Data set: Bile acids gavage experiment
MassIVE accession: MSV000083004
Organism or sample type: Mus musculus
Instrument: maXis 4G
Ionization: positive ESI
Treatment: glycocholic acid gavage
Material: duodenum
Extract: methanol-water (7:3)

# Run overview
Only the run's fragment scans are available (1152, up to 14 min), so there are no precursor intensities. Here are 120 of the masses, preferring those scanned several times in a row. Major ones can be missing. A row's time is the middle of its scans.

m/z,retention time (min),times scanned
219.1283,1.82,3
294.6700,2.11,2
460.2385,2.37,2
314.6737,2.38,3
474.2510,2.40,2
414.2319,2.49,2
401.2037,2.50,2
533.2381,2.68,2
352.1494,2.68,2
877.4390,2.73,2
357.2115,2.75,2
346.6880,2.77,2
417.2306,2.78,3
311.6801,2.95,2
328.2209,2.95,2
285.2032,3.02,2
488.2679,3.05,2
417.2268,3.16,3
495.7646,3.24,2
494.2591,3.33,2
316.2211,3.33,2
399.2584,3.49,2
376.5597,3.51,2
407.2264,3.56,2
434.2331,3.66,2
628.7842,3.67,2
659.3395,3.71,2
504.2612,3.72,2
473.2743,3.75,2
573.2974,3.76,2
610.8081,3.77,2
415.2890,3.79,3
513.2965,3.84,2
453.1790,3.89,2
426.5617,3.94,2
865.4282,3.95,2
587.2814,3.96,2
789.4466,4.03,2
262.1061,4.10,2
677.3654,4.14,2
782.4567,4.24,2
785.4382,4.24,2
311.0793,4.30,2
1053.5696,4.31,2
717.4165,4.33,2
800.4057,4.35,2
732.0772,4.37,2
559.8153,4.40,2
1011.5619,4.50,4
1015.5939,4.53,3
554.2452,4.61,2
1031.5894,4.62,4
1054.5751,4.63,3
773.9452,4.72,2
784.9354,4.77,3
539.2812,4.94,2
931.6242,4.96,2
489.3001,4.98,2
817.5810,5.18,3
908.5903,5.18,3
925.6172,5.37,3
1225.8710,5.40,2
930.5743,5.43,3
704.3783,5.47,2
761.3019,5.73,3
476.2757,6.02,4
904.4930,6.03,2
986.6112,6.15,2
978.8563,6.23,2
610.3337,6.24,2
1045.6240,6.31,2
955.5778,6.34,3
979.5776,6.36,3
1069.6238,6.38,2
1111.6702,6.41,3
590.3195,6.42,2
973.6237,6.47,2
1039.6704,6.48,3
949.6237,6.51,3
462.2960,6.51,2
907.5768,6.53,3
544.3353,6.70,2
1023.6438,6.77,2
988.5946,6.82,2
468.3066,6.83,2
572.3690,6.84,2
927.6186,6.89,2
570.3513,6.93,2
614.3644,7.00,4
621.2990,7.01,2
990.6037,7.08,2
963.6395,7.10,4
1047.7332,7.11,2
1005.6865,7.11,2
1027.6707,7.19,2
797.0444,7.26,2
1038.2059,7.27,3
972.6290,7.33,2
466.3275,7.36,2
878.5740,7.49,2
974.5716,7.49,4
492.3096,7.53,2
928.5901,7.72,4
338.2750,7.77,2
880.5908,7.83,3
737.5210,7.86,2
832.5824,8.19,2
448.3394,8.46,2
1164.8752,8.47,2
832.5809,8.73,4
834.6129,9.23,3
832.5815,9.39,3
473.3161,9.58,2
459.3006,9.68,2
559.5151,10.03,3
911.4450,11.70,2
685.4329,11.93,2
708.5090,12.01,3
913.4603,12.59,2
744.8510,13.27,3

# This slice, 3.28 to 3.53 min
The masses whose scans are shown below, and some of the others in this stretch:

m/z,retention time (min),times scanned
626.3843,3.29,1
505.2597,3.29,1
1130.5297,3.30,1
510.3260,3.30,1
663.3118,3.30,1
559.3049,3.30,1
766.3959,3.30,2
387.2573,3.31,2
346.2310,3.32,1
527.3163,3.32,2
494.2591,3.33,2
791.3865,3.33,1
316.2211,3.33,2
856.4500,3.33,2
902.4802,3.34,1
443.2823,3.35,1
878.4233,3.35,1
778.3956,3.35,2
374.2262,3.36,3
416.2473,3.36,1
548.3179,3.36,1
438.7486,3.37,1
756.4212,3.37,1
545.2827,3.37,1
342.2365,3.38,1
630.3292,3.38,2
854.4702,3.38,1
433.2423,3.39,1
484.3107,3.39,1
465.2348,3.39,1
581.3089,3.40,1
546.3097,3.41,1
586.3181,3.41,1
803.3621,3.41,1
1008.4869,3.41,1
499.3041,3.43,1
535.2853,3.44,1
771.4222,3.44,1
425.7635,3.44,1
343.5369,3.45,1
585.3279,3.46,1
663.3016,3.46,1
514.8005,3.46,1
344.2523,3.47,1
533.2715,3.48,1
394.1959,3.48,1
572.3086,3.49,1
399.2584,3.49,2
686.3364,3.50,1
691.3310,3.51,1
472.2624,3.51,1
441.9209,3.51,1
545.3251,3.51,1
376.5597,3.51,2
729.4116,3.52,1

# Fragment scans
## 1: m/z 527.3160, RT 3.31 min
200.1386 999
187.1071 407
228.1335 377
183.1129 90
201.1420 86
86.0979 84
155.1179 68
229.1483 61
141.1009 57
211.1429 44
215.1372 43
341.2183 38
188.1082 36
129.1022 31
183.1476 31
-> Ion formula probably C24H43N6O7+. (p = 0.69).
Fragment ions:
m/z 228.1335 C10H18N3O3+
m/z 200.1386 C9H18N3O2+
m/z 187.1071 C8H15N2O3+
m/z 183.1129 C9H15N2O2+
m/z 155.1179 C8H15N2O+

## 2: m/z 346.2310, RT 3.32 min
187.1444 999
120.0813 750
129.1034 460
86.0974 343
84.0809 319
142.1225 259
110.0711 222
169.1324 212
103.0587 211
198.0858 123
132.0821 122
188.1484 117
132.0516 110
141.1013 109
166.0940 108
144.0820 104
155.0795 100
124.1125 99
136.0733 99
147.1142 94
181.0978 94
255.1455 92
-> By mass alone: 142.1225 C8H16NO+, 124.1125 C8H14N+, 120.0813 C8H10N+, 110.0711 C5H8N3+, 84.0809 C5H10N+. Often a marker: 120.0813 (phenylalanine immonium), 110.0711 (histidine immonium), 84.0809 (lysine or pipecolate immonium); isomers are possible.

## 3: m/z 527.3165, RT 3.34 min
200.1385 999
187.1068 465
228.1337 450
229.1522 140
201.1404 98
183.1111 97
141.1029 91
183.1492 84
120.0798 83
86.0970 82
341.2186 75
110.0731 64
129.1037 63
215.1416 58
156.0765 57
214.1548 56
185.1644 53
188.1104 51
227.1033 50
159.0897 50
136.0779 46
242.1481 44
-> Ion formula probably C24H43N6O7+. (p = 0.69).
Fragment ions:
m/z 341.2186 C16H29N4O4+
m/z 228.1337 C10H18N3O3+
m/z 214.1548 C10H20N3O2+
m/z 200.1385 C9H18N3O2+
m/z 187.1068 C8H15N2O3+
m/z 185.1644 C10H21N2O+
m/z 183.1492 C10H19N2O+
m/z 156.0765 C6H10N3O2+
m/z 141.1029 C7H13N2O+
m/z 120.0798 C8H10N+
m/z 86.0970 C5H12N+

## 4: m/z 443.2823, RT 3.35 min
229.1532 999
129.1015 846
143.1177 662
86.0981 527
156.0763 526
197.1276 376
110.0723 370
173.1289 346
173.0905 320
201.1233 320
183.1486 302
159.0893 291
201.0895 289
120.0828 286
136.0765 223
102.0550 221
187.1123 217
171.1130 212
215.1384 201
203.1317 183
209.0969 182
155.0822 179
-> By mass alone: 171.1130 C8H15N2O2+, 156.0763 C6H10N3O2+, 143.1177 C7H15N2O+, 102.0550 C4H8NO2+.

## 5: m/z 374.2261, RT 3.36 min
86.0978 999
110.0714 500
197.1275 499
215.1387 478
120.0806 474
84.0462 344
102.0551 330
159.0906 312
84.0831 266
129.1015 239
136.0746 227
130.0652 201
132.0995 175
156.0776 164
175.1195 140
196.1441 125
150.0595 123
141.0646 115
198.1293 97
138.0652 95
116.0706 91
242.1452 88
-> Ion formula probably C17H32N3O6+. (p = 0.65).
Fragment ions:
m/z 215.1387 C10H19N2O3+
m/z 197.1275 C10H17N2O2+
m/z 196.1441 C10H18N3O+
m/z 159.0906 C10H11N2+
m/z 138.0652 C6H8N3O+
m/z 136.0746 C8H10NO+
m/z 130.0652 C9H8N+
m/z 129.1015 C6H13N2O+
m/z 120.0806 C8H10N+
m/z 116.0706 C5H10NO2+
m/z 110.0714 C5H8N3+
m/z 102.0551 C4H8NO2+

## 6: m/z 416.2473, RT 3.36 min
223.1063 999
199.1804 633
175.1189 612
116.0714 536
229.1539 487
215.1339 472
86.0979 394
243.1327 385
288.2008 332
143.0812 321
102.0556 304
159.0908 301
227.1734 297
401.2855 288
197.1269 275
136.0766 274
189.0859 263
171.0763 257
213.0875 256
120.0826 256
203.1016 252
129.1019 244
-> By mass alone: 171.0763 C7H11N2O3+, 143.0812 C6H11N2O2+, 129.1019 C6H13N2O+.

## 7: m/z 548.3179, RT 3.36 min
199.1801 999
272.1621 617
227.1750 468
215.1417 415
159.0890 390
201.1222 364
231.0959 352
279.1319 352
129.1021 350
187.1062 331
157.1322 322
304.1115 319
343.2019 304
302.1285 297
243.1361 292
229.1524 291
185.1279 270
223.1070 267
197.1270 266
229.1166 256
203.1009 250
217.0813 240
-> By mass alone: 129.1021 C6H13N2O+.

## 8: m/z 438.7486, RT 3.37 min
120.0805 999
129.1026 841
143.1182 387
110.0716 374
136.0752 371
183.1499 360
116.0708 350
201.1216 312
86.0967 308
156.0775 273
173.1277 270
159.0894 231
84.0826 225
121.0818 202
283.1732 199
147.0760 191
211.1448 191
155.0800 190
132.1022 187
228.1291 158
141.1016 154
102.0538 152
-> By mass alone: 147.0760 C5H11N2O3+, 143.1182 C7H15N2O+, 136.0752 C8H10NO+, 132.1022 C6H14NO2+, 129.1026 C6H13N2O+, 120.0805 C8H10N+, 116.0708 C5H10NO2+, 86.0967 C5H12N+. Often a marker: 136.0752 (tyrosine immonium), 120.0805 (phenylalanine immonium), 86.0967 (leucine or isoleucine immonium); isomers are possible.

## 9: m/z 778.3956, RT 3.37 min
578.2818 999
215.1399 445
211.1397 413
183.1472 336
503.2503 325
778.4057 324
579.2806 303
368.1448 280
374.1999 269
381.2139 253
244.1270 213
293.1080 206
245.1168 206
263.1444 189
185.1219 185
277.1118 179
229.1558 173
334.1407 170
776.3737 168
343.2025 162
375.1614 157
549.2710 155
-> Ion formula probably C36H56N7O12+. (p = 0.80).
Candidates for C36H55N7O12 [M+H]+, with the chance of each:
CCC(C)C(NC(=O)C1CCCN1C(=O)C(NC(=O)C(N)C(C)O)C(C)C)C(=O)NC(Cc1ccc(O)cc1)C(=O)NC(CCC(=O)O)C(=O)NCC(=O)O, p=0.23
something else, p=0.77
Fragment ions:
m/z 778.4057 C36H56N7O12+ (precursor)
m/z 579.2806 C30H43O11+
m/z 578.2818 C27H40N5O9+
m/z 503.2503 C25H35N4O7+
m/z 381.2139 C18H29N4O5+
m/z 374.1999 C10H28N7O8+
m/z 343.2025 C20H27N2O3+
m/z 334.1407 C17H16N7O+
m/z 277.1118 C7H15N7O5+•
m/z 245.1168 C15H17O3+
m/z 244.1270 C8H16N6O3+•
m/z 211.1397 C6H19N4O4+

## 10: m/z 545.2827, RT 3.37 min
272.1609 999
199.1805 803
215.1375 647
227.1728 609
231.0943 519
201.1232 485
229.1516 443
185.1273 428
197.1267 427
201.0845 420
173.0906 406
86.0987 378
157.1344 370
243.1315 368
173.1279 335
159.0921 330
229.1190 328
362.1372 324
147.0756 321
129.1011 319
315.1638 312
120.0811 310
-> By mass alone: 159.0921 C10H11N2+, 120.0811 C8H10N+. Often a marker: 159.0921 (tryptophan immonium), 120.0811 (phenylalanine immonium); isomers are possible.

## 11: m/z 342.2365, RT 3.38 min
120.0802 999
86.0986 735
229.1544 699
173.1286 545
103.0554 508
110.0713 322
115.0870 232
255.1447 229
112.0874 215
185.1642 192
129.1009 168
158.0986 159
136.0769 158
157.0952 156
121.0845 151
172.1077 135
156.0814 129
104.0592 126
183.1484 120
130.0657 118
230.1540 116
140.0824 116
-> Likely formula C17H31N3O4 ([M+H]+, ion C17H32N3O4+). A better scan would help confirm this. (p = 0.71).
Candidates for C17H31N3O4 [M+H]+, with the chance of each:
diprotin A, CCC(C)C(N)C(=O)N1CCCC1C(=O)NC(C(=O)O)C(C)CC, p=0.17
Ile-Leu-Pro, CCC(C)C(N)C(=O)NC(CC(C)C)C(=O)N1CCCC1C(=O)O, p=0.04
Leu-Pro-Ile, CCC(C)C(NC(=O)C1CCCN1C(=O)C(N)CC(C)C)C(=O)O, p=0.04
Leu-Leu-Pro, CC(C)CC(N)C(=O)NC(CC(C)C)C(=O)N1CCCC1C(=O)O, p=0.04
Ile-Pro-Leu, CCC(C)C(N)C(=O)N1CCCC1C(=O)NC(CC(C)C)C(=O)O, p=0.04
something else, p=0.67
Fragment ions:
m/z 230.1540 C15H20NO+
m/z 229.1544 C11H21N2O3+
m/z 185.1642 C10H21N2O+
m/z 183.1484 C10H19N2O+
m/z 173.1286 C8H17N2O2+
m/z 172.1077 C7H14N3O2+
m/z 156.0814 C11H10N+
m/z 140.0824 C6H10N3O+
m/z 130.0657 C9H8N+
m/z 120.0802 C8H10N+
m/z 115.0870 C5H11N2O+
m/z 112.0874 C5H10N3+
m/z 110.0713 C5H8N3+

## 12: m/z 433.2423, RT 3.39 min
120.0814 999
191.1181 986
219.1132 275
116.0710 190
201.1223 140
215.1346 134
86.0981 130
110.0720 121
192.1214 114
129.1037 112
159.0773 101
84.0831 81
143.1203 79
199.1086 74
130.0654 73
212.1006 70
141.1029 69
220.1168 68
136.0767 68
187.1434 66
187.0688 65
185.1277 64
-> Ion formula probably C22H33N4O5+. The call may need more than this one scan. (p = 0.56).
Fragment ions:
m/z 219.1132 C12H15N2O2+
m/z 201.1223 C9H17N2O3+
m/z 191.1181 C11H15N2O+
m/z 187.1434 C9H19N2O2+
m/z 185.1277 C9H17N2O2+
m/z 141.1029 C7H13N2O+
m/z 130.0654 C9H8N+
m/z 120.0814 C8H10N+
m/z 116.0710 C5H10NO2+
m/z 110.0720 C5H8N3+

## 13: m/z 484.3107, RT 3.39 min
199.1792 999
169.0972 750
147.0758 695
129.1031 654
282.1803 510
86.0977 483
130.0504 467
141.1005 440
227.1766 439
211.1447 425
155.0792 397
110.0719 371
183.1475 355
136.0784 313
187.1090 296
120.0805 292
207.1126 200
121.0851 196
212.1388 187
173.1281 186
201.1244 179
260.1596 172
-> Ion formula probably C23H42N5O6+. (p = 0.54).
Fragment ions:
m/z 282.1803 C14H24N3O3+
m/z 260.1596 C11H22N3O4+
m/z 212.1388 C10H18N3O2+
m/z 211.1447 C11H19N2O2+
m/z 207.1126 C11H15N2O2+
m/z 173.1281 C8H17N2O2+
m/z 169.0972 C8H13N2O2+
m/z 155.0792 C5H9N5O+•
m/z 147.0758 C5H11N2O3+
m/z 130.0504 C5H8NO3+
m/z 129.1031 C6H13N2O+
m/z 121.0851 C5H13O3+
m/z 120.0805 C8H10N+
m/z 110.0719 C5H8N3+

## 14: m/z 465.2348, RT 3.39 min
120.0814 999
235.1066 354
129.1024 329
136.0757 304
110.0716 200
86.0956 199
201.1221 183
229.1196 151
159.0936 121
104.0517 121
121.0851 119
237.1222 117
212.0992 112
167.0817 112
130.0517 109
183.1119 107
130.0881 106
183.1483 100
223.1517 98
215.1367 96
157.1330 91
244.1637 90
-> By mass alone: 167.0817 C8H11N2O2+, 157.1330 C8H17N2O+, 136.0757 C8H10NO+, 129.1024 C6H13N2O+. Often a marker: 136.0757 (tyrosine immonium); isomers are possible.

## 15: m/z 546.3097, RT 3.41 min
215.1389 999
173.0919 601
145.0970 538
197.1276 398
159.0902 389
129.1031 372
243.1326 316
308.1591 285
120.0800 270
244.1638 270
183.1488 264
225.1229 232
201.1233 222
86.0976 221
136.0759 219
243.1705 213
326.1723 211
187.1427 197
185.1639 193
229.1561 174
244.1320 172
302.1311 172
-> Likely formula C24H43N5O9 ([M+H]+, ion C24H44N5O9+). A better scan would help confirm this. (p = 0.87).
Fragment ions:
m/z 326.1723 C17H26O6+•
m/z 308.1591 C15H22N3O4+
m/z 302.1311 C7H20N5O8+
m/z 243.1705 C12H23N2O3+
m/z 243.1326 C9H17N5O3+•
m/z 229.1561 C14H19N3+•
m/z 225.1229 C11H17N2O3+
m/z 215.1389 C10H19N2O3+
m/z 201.1233 C9H17N2O3+
m/z 197.1276 C10H17N2O2+
m/z 185.1639 C10H21N2O+
m/z 183.1488 C10H19N2O+
m/z 173.0919 C7H13N2O3+
m/z 145.0970 C6H13N2O2+
m/z 136.0759 C8H10NO+
m/z 120.0800 C8H10N+

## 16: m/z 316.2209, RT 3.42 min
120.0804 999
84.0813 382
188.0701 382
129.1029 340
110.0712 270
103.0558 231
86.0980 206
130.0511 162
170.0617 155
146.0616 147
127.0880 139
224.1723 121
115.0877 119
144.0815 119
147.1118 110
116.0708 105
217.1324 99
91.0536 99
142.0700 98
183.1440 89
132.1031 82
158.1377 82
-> Ion formula probably C15H30N3O4+. A better scan would help confirm this. (p = 0.74).
Fragment ions:
m/z 217.1324 C13H17N2O+
m/z 147.1118 C6H15N2O2+
m/z 144.0815 C10H10N+
m/z 129.1029 C6H13N2O+
m/z 120.0804 C8H10N+
m/z 116.0708 C5H10NO2+
m/z 110.0712 C5H8N3+
m/z 91.0536 C7H7+
m/z 84.0813 C5H10N+

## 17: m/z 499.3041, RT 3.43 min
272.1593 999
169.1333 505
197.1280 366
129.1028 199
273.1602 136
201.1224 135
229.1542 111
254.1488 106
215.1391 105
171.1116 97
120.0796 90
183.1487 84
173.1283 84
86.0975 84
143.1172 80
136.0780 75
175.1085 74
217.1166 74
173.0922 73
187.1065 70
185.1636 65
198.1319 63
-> By mass alone: 173.1283 C8H17N2O2+, 173.0922 C7H13N2O3+, 169.1333 C9H17N2O+.

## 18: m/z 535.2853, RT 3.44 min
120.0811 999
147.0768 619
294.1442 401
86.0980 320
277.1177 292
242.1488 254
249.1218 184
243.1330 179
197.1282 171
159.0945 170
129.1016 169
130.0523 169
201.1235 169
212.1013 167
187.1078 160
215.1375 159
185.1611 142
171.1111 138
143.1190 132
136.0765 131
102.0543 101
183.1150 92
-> Likely formula C25H38N6O7 ([M+H]+, ion C25H39N6O7+). (p = 0.72).
Fragment ions:
m/z 294.1442 C14H20N3O4+
m/z 277.1177 C14H17N2O4+
m/z 249.1218 C11H15N5O2+•
m/z 243.1330 C11H19N2O4+
m/z 242.1488 C11H20N3O3+
m/z 212.1013 C7H12N6O2+•
m/z 201.1235 C9H17N2O3+
m/z 197.1282 C10H17N2O2+
m/z 187.1078 C8H15N2O3+
m/z 147.0768 C5H11N2O3+
m/z 136.0765 C8H10NO+
m/z 130.0523 C8H6N2+•
m/z 129.1016 C6H13N2O+
m/z 120.0811 C8H10N+
m/z 102.0543 C4H8NO2+

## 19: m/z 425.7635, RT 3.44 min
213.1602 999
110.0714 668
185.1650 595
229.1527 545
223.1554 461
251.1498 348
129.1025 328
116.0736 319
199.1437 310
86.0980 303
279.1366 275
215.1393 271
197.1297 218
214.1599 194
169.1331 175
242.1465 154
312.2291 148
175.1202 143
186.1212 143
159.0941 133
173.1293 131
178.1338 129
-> By mass alone: 169.1331 C9H17N2O+, 129.1025 C6H13N2O+, 110.0714 C5H8N3+. Often a marker: 110.0714 (histidine immonium); isomers are possible.

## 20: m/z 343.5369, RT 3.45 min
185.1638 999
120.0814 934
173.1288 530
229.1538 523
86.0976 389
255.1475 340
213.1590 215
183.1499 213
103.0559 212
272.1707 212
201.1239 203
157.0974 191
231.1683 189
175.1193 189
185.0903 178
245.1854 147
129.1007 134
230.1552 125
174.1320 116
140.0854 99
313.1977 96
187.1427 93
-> Unassigned.

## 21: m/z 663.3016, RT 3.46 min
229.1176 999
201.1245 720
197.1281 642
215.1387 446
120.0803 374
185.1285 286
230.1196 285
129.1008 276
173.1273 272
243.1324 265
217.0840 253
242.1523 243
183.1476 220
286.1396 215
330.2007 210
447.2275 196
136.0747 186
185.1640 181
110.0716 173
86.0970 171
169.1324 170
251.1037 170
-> By mass alone: 120.0803 C8H10N+. Often a marker: 120.0803 (phenylalanine immonium); isomers are possible.

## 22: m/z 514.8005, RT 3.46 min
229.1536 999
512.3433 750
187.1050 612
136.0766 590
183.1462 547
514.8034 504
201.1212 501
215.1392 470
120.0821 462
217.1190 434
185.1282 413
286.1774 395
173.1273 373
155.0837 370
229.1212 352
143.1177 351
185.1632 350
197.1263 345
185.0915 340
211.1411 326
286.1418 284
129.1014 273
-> By mass alone: 143.1177 C7H15N2O+.

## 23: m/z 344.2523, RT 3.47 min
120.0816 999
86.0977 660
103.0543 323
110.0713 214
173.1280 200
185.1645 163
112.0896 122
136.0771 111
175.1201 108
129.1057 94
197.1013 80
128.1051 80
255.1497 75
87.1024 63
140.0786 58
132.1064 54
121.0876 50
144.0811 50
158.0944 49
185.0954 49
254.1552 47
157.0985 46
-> Likely formula C17H33N3O4 ([M+H]+, ion C17H34N3O4+). A better scan would help confirm this. (p = 0.80).
Fragment ions:
m/z 185.1645 C10H21N2O+
m/z 185.0954 C13H13O+
m/z 173.1280 C8H17N2O2+
m/z 144.0811 C10H10N+
m/z 120.0816 C8H10N+
m/z 110.0713 C5H8N3+
m/z 103.0543 C8H7+

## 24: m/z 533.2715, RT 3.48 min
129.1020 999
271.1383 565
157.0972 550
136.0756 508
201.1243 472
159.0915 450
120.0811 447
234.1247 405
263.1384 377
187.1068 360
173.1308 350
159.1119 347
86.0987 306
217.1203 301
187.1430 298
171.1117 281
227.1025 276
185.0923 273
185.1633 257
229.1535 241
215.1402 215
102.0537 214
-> Tentatively CC(C)C(NC(=O)CN)C(=O)NC(CC(N)=O)C(=O)NC(Cc1ccccc1)C(=O)N1CCCC1C(=O)O or a related isomer (C25H36N6O7, [M+H]+). A better scan would help confirm this. (p = 0.52).
Fragment ions:
m/z 263.1384 C14H19N2O3+
m/z 234.1247 C14H18O3+•
m/z 229.1535 C11H21N2O3+
m/z 227.1025 C10H15N2O4+
m/z 217.1203 C10H13N6+
m/z 187.1068 C8H15N2O3+
m/z 185.0923 C8H13N2O3+
m/z 159.1119 C7H15N2O2+
m/z 159.0915 C10H11N2+
m/z 157.0972 C7H13N2O2+
m/z 136.0756 C8H10NO+
m/z 129.1020 C6H13N2O+
m/z 120.0811 C8H10N+

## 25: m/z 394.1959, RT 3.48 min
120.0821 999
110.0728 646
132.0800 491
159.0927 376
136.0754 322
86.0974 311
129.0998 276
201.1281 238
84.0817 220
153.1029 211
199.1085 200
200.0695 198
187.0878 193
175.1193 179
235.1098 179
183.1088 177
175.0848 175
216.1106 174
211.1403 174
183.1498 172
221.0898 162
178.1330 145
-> Likely formula C19H27N3O6 ([M+H]+, ion C19H28N3O6+). A better scan would help confirm this. (p = 0.75).
Candidates for C19H27N3O6 [M+H]+, with the chance of each:
Asp-Leu-Phe, CC(C)CC(NC(=O)C(N)CC(=O)O)C(=O)NC(Cc1ccccc1)C(=O)O, p=0.14
Asp-Ile-Phe, CCC(C)C(NC(=O)C(N)CC(=O)O)C(=O)NC(Cc1ccccc1)C(=O)O, p=0.08
Leu-Asp-Phe, CC(C)CC(N)C(=O)NC(CC(=O)O)C(=O)NC(Cc1ccccc1)C(=O)O, p=0.08
Glu-Val-Phe, CC(C)C(NC(=O)C(N)CCC(=O)O)C(=O)NC(Cc1ccccc1)C(=O)O, p=0.04
something else, p=0.66
Fragment ions:
m/z 201.1281 C14H17O+
m/z 200.0695 C12H10NO2+
m/z 199.1085 C9H15N2O3+
m/z 183.1498 C10H19N2O+
m/z 178.1330 C10H16N3+
m/z 153.1029 C8H13N2O+
m/z 136.0754 C8H10NO+
m/z 132.0800 C9H10N+

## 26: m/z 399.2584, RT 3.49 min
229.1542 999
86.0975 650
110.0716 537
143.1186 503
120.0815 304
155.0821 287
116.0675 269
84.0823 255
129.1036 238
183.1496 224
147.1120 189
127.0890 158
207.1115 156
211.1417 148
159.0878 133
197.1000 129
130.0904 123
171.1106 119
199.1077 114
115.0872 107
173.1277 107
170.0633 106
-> Likely formula C19H34N4O5 ([M+H]+, ion C19H35N4O5+). (p = 0.77).
Candidates for C19H34N4O5 [M+H]+, with the chance of each:
CCC(C)C(NC(=O)C1CCCN1C(=O)C(NC(=O)C(C)N)C(C)C)C(=O)O, p=0.15
CCC(C)C(NC(=O)CN)C(=O)NC(C(=O)N1CCCC1C(=O)O)C(C)CC (in silico), p=0.03
something else, p=0.82
Fragment ions:
m/z 229.1542 C11H21N2O3+
m/z 199.1077 C9H15N2O3+
m/z 183.1496 C10H19N2O+
m/z 173.1277 C8H17N2O2+
m/z 159.0878 C5H11N4O2+
m/z 155.0821 C7H11N2O2+
m/z 147.1120 C6H15N2O2+
m/z 143.1186 C7H15N2O+
m/z 120.0815 C8H10N+
m/z 115.0872 C5H11N2O+
m/z 110.0716 C5H8N3+

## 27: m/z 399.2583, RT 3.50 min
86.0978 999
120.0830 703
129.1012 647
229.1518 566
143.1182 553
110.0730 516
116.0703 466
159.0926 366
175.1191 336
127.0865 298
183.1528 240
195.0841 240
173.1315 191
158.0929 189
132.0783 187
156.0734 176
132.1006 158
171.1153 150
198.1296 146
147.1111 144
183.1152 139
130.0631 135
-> Ion formula probably C19H35N4O5+.

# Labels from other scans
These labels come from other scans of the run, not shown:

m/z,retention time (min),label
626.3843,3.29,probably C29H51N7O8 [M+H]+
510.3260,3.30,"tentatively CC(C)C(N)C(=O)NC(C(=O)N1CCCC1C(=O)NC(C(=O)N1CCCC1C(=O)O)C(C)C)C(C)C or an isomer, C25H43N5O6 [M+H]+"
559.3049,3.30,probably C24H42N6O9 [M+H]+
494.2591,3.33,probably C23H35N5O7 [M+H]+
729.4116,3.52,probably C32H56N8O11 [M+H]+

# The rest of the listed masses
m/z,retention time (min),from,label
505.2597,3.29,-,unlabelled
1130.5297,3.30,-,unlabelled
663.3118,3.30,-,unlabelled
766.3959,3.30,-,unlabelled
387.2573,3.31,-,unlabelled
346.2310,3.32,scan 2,unlabelled
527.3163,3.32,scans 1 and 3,tentatively C24H43N6O7+
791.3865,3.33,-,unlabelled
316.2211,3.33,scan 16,tentatively C15H30N3O4+
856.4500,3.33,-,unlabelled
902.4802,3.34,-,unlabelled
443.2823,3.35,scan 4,unlabelled
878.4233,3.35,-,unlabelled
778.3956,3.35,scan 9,tentatively C36H56N7O12+
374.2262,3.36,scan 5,tentatively C17H32N3O6+
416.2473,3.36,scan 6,unlabelled
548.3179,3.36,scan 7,unlabelled
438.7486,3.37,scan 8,unlabelled
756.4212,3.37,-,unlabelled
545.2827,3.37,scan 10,unlabelled
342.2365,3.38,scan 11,probably C17H31N3O4 [M+H]+
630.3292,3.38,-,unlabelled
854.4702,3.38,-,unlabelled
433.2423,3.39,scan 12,tentatively C22H33N4O5+
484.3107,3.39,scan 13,tentatively C23H42N5O6+
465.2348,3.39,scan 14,unlabelled
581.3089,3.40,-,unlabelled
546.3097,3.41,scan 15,probably C24H43N5O9 [M+H]+
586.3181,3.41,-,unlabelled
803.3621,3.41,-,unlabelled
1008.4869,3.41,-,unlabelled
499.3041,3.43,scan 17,unlabelled
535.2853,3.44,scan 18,probably C25H38N6O7 [M+H]+
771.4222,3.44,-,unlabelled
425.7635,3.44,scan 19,unlabelled
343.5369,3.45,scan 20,unlabelled
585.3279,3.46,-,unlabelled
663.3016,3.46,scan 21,unlabelled
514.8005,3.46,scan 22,unlabelled
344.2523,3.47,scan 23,probably C17H33N3O4 [M+H]+
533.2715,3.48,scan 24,"tentatively CC(C)C(NC(=O)CN)C(=O)NC(CC(N)=O)C(=O)NC(Cc1ccccc1)C(=O)N1CCCC1C(=O)O or an isomer, C25H36N6O7 [M+H]+"
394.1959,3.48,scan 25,probably C19H27N3O6 [M+H]+
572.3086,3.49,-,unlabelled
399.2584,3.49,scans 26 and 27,probably C19H34N4O5 [M+H]+
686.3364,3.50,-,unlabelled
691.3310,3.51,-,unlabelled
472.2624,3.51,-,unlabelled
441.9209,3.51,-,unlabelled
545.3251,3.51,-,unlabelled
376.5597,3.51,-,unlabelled